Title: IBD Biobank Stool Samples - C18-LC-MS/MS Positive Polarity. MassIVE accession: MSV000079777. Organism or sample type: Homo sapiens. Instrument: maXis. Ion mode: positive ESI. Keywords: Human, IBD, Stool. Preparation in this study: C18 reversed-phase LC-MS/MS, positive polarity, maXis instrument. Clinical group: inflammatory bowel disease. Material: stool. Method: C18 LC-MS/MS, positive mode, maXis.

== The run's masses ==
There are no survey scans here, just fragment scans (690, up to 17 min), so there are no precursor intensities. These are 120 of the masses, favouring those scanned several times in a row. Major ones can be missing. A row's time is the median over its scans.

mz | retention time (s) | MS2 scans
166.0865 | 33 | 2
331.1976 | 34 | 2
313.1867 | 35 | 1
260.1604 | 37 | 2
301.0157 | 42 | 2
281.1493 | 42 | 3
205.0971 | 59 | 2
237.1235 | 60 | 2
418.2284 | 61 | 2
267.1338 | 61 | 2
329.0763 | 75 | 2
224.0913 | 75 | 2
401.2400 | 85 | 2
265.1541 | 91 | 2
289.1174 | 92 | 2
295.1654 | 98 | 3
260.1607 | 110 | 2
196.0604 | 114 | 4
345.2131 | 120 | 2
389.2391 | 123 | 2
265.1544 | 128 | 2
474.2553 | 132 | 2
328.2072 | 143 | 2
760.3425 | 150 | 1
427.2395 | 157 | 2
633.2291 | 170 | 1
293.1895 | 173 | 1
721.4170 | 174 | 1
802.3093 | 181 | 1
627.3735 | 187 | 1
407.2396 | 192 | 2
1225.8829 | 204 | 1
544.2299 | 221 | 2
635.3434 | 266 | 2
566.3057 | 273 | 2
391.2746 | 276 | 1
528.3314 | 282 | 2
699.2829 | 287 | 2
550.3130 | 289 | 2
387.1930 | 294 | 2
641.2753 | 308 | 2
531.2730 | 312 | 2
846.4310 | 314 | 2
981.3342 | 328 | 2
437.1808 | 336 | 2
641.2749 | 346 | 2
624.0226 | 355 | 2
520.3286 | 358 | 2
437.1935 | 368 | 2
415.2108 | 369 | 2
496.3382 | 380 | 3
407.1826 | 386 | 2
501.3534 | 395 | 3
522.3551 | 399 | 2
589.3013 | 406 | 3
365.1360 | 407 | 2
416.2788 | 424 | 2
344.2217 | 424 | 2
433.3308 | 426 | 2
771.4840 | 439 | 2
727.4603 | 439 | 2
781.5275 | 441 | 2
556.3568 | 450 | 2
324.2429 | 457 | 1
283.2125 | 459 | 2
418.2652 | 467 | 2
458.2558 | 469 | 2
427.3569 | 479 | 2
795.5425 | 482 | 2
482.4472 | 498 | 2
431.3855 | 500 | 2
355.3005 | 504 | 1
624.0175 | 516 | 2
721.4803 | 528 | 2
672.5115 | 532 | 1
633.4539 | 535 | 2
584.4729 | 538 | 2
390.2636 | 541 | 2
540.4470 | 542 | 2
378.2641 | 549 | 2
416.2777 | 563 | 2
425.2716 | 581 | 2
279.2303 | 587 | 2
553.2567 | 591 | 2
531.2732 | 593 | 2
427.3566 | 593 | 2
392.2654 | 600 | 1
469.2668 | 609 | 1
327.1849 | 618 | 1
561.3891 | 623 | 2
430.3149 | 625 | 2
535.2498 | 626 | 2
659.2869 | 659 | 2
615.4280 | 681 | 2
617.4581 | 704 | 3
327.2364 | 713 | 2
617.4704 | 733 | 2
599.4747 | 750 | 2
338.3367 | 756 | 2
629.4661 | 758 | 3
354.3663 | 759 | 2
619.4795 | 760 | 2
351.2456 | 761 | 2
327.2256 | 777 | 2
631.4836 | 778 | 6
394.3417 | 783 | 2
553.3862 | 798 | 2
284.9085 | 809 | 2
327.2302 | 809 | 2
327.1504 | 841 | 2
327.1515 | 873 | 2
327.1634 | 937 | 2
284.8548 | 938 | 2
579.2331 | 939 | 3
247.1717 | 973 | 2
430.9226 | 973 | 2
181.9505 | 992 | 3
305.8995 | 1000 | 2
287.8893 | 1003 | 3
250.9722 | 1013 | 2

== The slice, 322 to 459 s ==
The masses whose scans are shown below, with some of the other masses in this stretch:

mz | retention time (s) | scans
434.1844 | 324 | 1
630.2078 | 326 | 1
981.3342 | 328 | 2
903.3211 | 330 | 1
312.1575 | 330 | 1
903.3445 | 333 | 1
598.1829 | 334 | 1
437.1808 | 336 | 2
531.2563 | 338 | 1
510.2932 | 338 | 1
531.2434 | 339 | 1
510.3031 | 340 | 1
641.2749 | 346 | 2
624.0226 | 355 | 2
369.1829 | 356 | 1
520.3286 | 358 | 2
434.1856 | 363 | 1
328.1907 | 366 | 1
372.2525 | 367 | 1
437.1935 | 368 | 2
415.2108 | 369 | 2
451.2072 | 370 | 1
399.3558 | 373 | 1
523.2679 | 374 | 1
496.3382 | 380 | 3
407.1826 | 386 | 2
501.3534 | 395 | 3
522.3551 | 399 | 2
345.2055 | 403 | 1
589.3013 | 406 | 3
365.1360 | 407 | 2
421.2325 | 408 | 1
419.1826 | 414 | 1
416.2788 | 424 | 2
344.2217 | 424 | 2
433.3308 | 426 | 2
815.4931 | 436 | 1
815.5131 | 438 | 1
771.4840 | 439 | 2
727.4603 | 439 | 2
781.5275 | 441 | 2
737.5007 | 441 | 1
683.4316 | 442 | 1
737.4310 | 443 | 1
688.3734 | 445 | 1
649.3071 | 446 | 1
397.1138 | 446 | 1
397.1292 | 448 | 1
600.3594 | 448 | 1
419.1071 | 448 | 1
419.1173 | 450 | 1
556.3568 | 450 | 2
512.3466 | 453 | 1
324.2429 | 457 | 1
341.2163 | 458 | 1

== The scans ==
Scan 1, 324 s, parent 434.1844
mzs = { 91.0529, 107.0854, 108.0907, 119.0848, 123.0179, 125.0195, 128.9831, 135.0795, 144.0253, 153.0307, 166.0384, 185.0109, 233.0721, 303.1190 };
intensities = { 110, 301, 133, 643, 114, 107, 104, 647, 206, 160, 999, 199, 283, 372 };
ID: Low-mass fragments fit 119.0848 C9H11+, 107.0854 C8H11+.

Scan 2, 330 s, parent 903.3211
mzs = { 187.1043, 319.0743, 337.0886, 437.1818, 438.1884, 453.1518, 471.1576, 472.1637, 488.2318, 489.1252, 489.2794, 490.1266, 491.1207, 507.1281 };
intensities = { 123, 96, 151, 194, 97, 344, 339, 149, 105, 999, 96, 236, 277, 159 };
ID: Not annotated.

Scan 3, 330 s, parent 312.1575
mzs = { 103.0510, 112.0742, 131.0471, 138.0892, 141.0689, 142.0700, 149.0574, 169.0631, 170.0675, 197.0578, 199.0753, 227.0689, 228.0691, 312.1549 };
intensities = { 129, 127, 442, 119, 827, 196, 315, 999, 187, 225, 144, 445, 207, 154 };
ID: Tentatively Piperettine, O=C(C=CC=CC=Cc1ccc2c(c1)OCO2)N1CCCCC1 or a related isomer (C19H21NO3, [M+H]+). (p = 0.52). Class: Benzodioxoles.
Ranked candidates for C19H21NO3 [M+H]+:
  0.40 Piperettine, O=C(C=CC=CC=Cc1ccc2c(c1)OCO2)N1CCCCC1
  0.60 none of these
Peak formulas, by exact mass:
  112.0742 C6H10NO+
  141.0689 C11H9+
  169.0631 C12H9O+
  197.0578 C13H9O2+
  199.0753 C13H11O2+
  227.0689 C14H11O3+ (C5H11N lost)
  312.1549 C19H22NO3+ precursor

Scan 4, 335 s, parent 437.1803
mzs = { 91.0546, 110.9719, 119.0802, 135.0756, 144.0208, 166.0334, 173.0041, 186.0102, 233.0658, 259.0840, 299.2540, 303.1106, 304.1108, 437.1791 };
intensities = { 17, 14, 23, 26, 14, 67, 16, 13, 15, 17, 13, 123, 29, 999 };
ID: Low-mass fragments fit 119.0802 C4H11N2O2+, 91.0546 C7H7+.

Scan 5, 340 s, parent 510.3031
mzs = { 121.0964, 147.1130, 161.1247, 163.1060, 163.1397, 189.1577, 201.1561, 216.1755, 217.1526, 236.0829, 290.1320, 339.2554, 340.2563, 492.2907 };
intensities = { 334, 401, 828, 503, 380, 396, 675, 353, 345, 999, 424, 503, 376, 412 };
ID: Neutral losses: H2O to 492.2907. Low-mass fragments fit 163.1060 C6H15N2O3+, 121.0964 C4H13N2O2+.

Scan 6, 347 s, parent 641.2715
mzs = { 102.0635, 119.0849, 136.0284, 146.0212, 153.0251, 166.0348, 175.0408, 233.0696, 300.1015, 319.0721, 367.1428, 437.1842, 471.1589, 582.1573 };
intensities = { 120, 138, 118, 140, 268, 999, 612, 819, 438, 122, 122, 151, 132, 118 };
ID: Low-mass fragments fit 119.0849 C9H11+.

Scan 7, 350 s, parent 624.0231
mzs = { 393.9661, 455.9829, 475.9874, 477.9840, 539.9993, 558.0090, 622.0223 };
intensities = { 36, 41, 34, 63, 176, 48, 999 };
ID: Likely inorganic or metal-containing ion. A better scan would help confirm this. (p = 0.66)

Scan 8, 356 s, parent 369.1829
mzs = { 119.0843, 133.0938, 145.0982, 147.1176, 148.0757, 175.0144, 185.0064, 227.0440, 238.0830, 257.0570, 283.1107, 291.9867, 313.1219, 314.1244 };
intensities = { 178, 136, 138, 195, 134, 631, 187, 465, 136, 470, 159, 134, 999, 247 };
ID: Neutral losses: C4H8 to 313.1219.

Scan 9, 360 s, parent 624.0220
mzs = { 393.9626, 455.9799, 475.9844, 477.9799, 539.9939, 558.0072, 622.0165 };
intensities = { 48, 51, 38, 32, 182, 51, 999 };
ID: Likely inorganic or metal-containing ion. A better scan would help confirm this. (p = 0.76)

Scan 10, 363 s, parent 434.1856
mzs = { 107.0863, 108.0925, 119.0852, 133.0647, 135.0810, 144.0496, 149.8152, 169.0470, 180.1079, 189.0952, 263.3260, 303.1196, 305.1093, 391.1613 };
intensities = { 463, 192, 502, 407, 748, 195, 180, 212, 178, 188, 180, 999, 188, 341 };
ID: Low-mass fragments fit 135.0810 C9H11O+, 119.0852 C9H11+, 107.0863 C8H11+.

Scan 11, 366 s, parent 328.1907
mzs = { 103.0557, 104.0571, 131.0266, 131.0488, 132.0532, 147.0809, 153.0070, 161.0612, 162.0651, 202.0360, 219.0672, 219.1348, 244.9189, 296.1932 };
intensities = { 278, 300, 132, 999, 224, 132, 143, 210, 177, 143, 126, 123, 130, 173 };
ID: Ion formula C20H26NO3+; adduct and structure open. Some main peaks are unassigned, so the spectrum may be mixed.

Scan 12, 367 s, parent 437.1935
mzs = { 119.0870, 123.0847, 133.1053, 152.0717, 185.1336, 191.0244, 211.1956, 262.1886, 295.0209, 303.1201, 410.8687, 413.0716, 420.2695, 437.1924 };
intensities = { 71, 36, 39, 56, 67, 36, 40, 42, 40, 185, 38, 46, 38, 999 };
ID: Ion formula C24H30NaO6+; adduct and structure open. Another ion of the same compound would help confirm this.

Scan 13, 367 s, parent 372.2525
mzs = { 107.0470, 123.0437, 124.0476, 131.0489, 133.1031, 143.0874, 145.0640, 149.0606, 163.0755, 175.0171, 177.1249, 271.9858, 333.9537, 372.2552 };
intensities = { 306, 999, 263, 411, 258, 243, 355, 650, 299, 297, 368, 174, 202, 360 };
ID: Best ion formula, uncertain: C23H34NO3+.

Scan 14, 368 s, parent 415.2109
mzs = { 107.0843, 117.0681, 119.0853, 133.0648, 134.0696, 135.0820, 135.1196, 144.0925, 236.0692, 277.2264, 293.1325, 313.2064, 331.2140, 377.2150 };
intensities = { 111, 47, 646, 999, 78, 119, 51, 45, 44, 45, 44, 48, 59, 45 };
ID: C24H31O6+; most likely C24H30O6 as [M+H]+. No structure assigned. (p = 0.78).
Ranked candidates:
  0.10 CCc1ccc(C2OC3COC(c4ccc(CC)cc4)OC3C(C(O)CO)O2)cc1 as [M+H]+
  0.04 COCC(Cc1ccc(OC)c(OC)c1)C(COC)Cc1cc(OC)c2c(c1)OCO2 as [M+H-H2O]+
  0.86 none of these
Peak formulas, by exact mass:
  107.0843 C8H11+
  119.0853 C9H11+
  133.0648 C9H9O+

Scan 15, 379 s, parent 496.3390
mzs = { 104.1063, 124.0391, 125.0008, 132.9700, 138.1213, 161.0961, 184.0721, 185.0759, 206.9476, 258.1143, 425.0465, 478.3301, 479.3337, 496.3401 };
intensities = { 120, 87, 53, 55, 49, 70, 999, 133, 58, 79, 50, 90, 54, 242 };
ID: [M+H]+ of LPC 16:0, C24H50NO7P (rule-based lipid annotation).
Peak formulas, by exact mass:
  104.1063 C5H14NO+
  124.0391 C6H6NO2+
  161.0961 C11H13O+
  184.0721 C5H15NO4P+
  478.3301 C24H49NO6P+ (H2O lost)
  496.3401 C24H51NO7P+ precursor

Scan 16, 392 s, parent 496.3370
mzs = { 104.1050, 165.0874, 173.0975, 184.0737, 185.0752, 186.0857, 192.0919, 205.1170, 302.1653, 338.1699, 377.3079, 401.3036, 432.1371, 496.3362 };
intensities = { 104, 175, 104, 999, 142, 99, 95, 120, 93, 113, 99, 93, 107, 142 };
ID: Best ion formula, uncertain: C24H51NO7P+. (p = 0.78).
Peak formulas, by exact mass:
  338.1699 C14H29NO6P+
  496.3362 C24H51NO7P+ precursor

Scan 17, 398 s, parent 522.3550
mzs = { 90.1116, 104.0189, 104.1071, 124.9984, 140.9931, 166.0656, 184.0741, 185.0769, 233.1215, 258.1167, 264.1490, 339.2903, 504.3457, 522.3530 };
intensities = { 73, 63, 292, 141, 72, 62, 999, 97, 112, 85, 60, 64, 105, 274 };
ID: lysophosphatidylcholine; LPC 18:1; C26H52NO7P; [M+H]+.
Peak formulas, by exact mass:
  104.1071 C5H14NO+
  124.9984 C2H6O4P+
  140.9931 C2H6O5P+
  166.0656 C12H8N+
  504.3457 C26H51NO6P+ (H2O lost)
  522.3530 C26H53NO7P+ precursor

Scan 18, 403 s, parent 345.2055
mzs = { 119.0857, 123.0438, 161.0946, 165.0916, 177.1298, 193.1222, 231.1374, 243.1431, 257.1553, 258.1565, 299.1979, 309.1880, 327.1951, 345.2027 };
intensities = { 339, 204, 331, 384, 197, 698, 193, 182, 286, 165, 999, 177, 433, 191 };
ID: Tentatively 11-Nor-9-carboxy-.DELTA.9-THC, CCCCCc1cc(O)c2c(c1)OC(C)(C)C1CCC(C(=O)O)=CC21 (C21H28O4, [M+H]+). (p = 0.65).
Ranked candidates for C21H28O4 [M+H]+:
  0.65 11-Nor-9-carboxy-.DELTA.9-THC, CCCCCc1cc(O)c2c(c1)OC(C)(C)C1CCC(C(=O)O)=CC21
  0.15 C=C(C)C1CCC(C(=O)O)=CC1c1c(O)cc(CCCCC)cc1O
  0.04 CCCCCc1cc(O)c2c(c1)OC(C)(C)C1CC=C(C)C(=O)C21O
  0.16 none of these
Peak formulas, by exact mass:
  119.0857 C9H11+
  123.0438 C7H7O2+
  161.0946 C11H13O+
  165.0916 C10H13O2+
  193.1222 C12H17O2+
  231.1374 C15H19O2+
  299.1979 C20H27O2+ (CH2O2 lost)
  327.1951 C21H27O3+ (H2O lost)
  345.2027 C21H29O4+ precursor

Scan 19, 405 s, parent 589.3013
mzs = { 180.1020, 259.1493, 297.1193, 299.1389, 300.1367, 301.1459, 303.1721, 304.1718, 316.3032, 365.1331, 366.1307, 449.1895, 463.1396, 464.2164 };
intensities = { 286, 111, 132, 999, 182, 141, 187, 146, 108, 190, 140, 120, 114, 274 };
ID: Best ion formula, uncertain: C33H41N4O6+. (p = 0.53).
Ranked candidates for C33H40N4O6 [M+H]+:
  0.15 C=CC1=C(C)C(Cc2[nH]c(Cc3[nH]c(CC4=C(CC)C(C)C(=O)N4)c(C)c3CCC(=O)O)c(CCC(=O)O)c2C)=NC1=O
  0.07 C=CC1=C(C)C(Cc2[nH]c(Cc3[nH]c(CC4=NC(=O)C(C)C4CC)c(C)c3CCC(=O)O)c(CCC(=O)O)c2C)=NC1=O
  0.05 C=CC1=C(C)C(Cc2[nH]c(Cc3[nH]c(C=C4NC(=O)C(C)C4CC)c(C)c3CCC(=O)O)c(CCC(=O)O)c2C)=NC1=O
  0.73 none of these
Peak formulas, by exact mass:
  180.1020 C10H14NO2+
  297.1193 C12H17N4O5+
  299.1389 C17H19N2O3+
  300.1367 C21H18NO+
  303.1721 C22H23O+
  365.1331 C20H19N3O4+•
  366.1307 C21H20NO5+
  449.1895 C25H27N3O5+•
  464.2164 C26H30N3O5+

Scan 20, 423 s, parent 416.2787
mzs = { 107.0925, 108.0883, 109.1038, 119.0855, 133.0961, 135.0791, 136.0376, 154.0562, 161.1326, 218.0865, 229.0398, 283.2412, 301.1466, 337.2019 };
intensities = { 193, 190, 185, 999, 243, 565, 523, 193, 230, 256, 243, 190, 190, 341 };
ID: Best ion formula, uncertain: C25H38NO4+. Some main peaks are unassigned, so the spectrum may be mixed.

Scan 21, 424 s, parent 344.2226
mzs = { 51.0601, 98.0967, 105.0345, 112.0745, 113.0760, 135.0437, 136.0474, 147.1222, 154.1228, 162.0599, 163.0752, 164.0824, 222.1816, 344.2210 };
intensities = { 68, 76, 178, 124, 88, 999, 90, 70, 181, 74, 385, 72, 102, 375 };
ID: C21H30NO3+; most likely C21H29NO3 as [M+H]+. No structure assigned. (p = 0.73).
Ranked candidates for C21H29NO3 [M+H]+:
  0.10 Piperolein B, O=C(CCCCCCC=Cc1ccc2c(c1)OCO2)N1CCCCC1
  0.05 O=C(CCCCCCCC=Cc1ccc2c(c1)OCO2)N1CCCC1
  0.85 none of these
Peak formulas, by exact mass:
  98.0967 C6H12N+
  112.0745 C6H10NO+
  135.0437 C8H7O2+
  154.1228 C9H16NO+
  163.0752 C10H11O2+
  344.2210 C21H30NO3+ precursor

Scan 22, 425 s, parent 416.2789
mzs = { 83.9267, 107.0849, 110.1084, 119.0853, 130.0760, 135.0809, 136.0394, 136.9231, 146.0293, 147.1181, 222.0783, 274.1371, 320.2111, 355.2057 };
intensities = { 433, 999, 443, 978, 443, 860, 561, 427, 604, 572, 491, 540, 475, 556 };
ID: Best ion formula, uncertain: C25H38NO4+.

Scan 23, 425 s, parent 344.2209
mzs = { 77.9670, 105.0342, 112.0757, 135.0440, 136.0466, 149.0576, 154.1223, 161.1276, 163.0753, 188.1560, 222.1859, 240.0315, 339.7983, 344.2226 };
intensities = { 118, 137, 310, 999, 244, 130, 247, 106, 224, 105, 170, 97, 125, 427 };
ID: C21H30NO3+; most likely C21H29NO3 as [M+H]+. No structure assigned. (p = 0.81).
Ranked candidates for C21H29NO3 [M+H]+:
  0.34 Piperolein B, O=C(CCCCCCC=Cc1ccc2c(c1)OCO2)N1CCCCC1
  0.06 COc1ccc(CCNC(C)COc2c(C)cccc2C)cc1OC
  0.60 none of these
Peak formulas, by exact mass:
  105.0342 C7H5O+
  112.0757 C6H10NO+
  135.0440 C8H7O2+
  154.1223 C9H16NO+
  163.0753 C10H11O2+
  188.1560 C14H20+•
  222.1859 C14H24NO+
  344.2226 C21H30NO3+ precursor

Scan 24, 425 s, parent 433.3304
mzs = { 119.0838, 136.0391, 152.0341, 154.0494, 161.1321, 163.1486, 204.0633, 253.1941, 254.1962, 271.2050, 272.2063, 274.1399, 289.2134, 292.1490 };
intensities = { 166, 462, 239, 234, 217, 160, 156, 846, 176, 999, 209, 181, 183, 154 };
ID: Ion formula C27H45O4+; adduct and structure open. Some main peaks are unassigned, so the spectrum may be mixed.

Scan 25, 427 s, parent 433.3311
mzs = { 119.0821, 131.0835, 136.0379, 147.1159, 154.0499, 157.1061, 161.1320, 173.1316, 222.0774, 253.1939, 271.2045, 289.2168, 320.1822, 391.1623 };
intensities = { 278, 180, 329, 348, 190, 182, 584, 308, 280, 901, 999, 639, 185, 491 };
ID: C27H45O4+; most likely C27H44O4 as [M+H]+. No structure assigned. Some main peaks are unassigned, so the spectrum may be mixed.

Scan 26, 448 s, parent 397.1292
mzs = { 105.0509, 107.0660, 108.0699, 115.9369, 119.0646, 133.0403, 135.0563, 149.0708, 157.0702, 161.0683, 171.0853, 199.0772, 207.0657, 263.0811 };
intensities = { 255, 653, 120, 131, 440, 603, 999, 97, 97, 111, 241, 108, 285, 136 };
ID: Not annotated.

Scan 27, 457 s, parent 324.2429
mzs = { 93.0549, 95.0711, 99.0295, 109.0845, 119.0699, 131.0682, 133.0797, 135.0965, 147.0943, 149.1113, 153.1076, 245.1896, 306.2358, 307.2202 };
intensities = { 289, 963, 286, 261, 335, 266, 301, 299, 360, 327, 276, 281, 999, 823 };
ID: Low-mass fragments fit 119.0699 C5H11O3+, 93.0549 C3H9O3+.

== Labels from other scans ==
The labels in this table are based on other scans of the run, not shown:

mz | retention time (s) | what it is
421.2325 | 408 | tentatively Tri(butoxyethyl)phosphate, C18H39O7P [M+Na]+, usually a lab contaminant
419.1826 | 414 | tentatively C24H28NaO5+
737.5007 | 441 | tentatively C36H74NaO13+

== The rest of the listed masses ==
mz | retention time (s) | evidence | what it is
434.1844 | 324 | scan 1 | no label
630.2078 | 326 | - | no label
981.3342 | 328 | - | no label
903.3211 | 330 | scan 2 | no label
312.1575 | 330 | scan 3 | tentatively Piperettine or an isomer, C19H21NO3 [M+H]+
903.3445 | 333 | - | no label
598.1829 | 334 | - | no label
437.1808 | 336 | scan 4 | no label
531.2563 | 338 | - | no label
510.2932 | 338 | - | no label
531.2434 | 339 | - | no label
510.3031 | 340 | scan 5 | no label
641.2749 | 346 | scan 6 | no label
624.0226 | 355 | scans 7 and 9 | probably an inorganic or metal-containing ion
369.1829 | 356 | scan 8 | no label
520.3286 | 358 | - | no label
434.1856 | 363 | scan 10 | no label
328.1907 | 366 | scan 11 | probably C20H26NO3+ (the spectrum may be mixed)
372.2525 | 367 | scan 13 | tentatively C23H34NO3+
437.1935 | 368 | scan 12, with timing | probably [M+Na]+ of the molecule that gives 415.2108 (C24H30O6)
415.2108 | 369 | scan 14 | probably C24H30O6 [M+H]+
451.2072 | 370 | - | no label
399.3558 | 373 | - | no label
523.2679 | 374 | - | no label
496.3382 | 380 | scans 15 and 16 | LPC 16:0, C24H50NO7P [M+H]+
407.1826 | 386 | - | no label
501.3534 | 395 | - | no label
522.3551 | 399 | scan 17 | LPC 18:1, C26H52NO7P [M+H]+
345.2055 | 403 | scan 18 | tentatively 11-Nor-9-carboxy-.DELTA.9-THC, C21H28O4 [M+H]+
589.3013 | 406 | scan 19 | tentatively C33H41N4O6+
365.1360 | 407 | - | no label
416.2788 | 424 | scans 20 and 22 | tentatively C25H38NO4+ (the spectrum may be mixed)
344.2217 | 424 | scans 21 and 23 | probably C21H29NO3 [M+H]+
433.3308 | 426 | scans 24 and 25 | probably C27H44O4 [M+H]+ (the spectrum may be mixed)
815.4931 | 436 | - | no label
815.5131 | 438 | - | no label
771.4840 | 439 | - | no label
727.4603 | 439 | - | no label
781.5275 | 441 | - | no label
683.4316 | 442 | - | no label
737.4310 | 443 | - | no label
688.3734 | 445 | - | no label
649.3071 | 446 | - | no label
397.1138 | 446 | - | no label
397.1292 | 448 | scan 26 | no label
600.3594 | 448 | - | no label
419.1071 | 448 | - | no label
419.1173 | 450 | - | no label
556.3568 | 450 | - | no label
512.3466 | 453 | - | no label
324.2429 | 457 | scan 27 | no label
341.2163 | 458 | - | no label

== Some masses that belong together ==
- At 369 s, 2 masses probably come from one molecule, C24H30O6: 415.2108 [M+H]+ and 437.1935 [M+Na]+.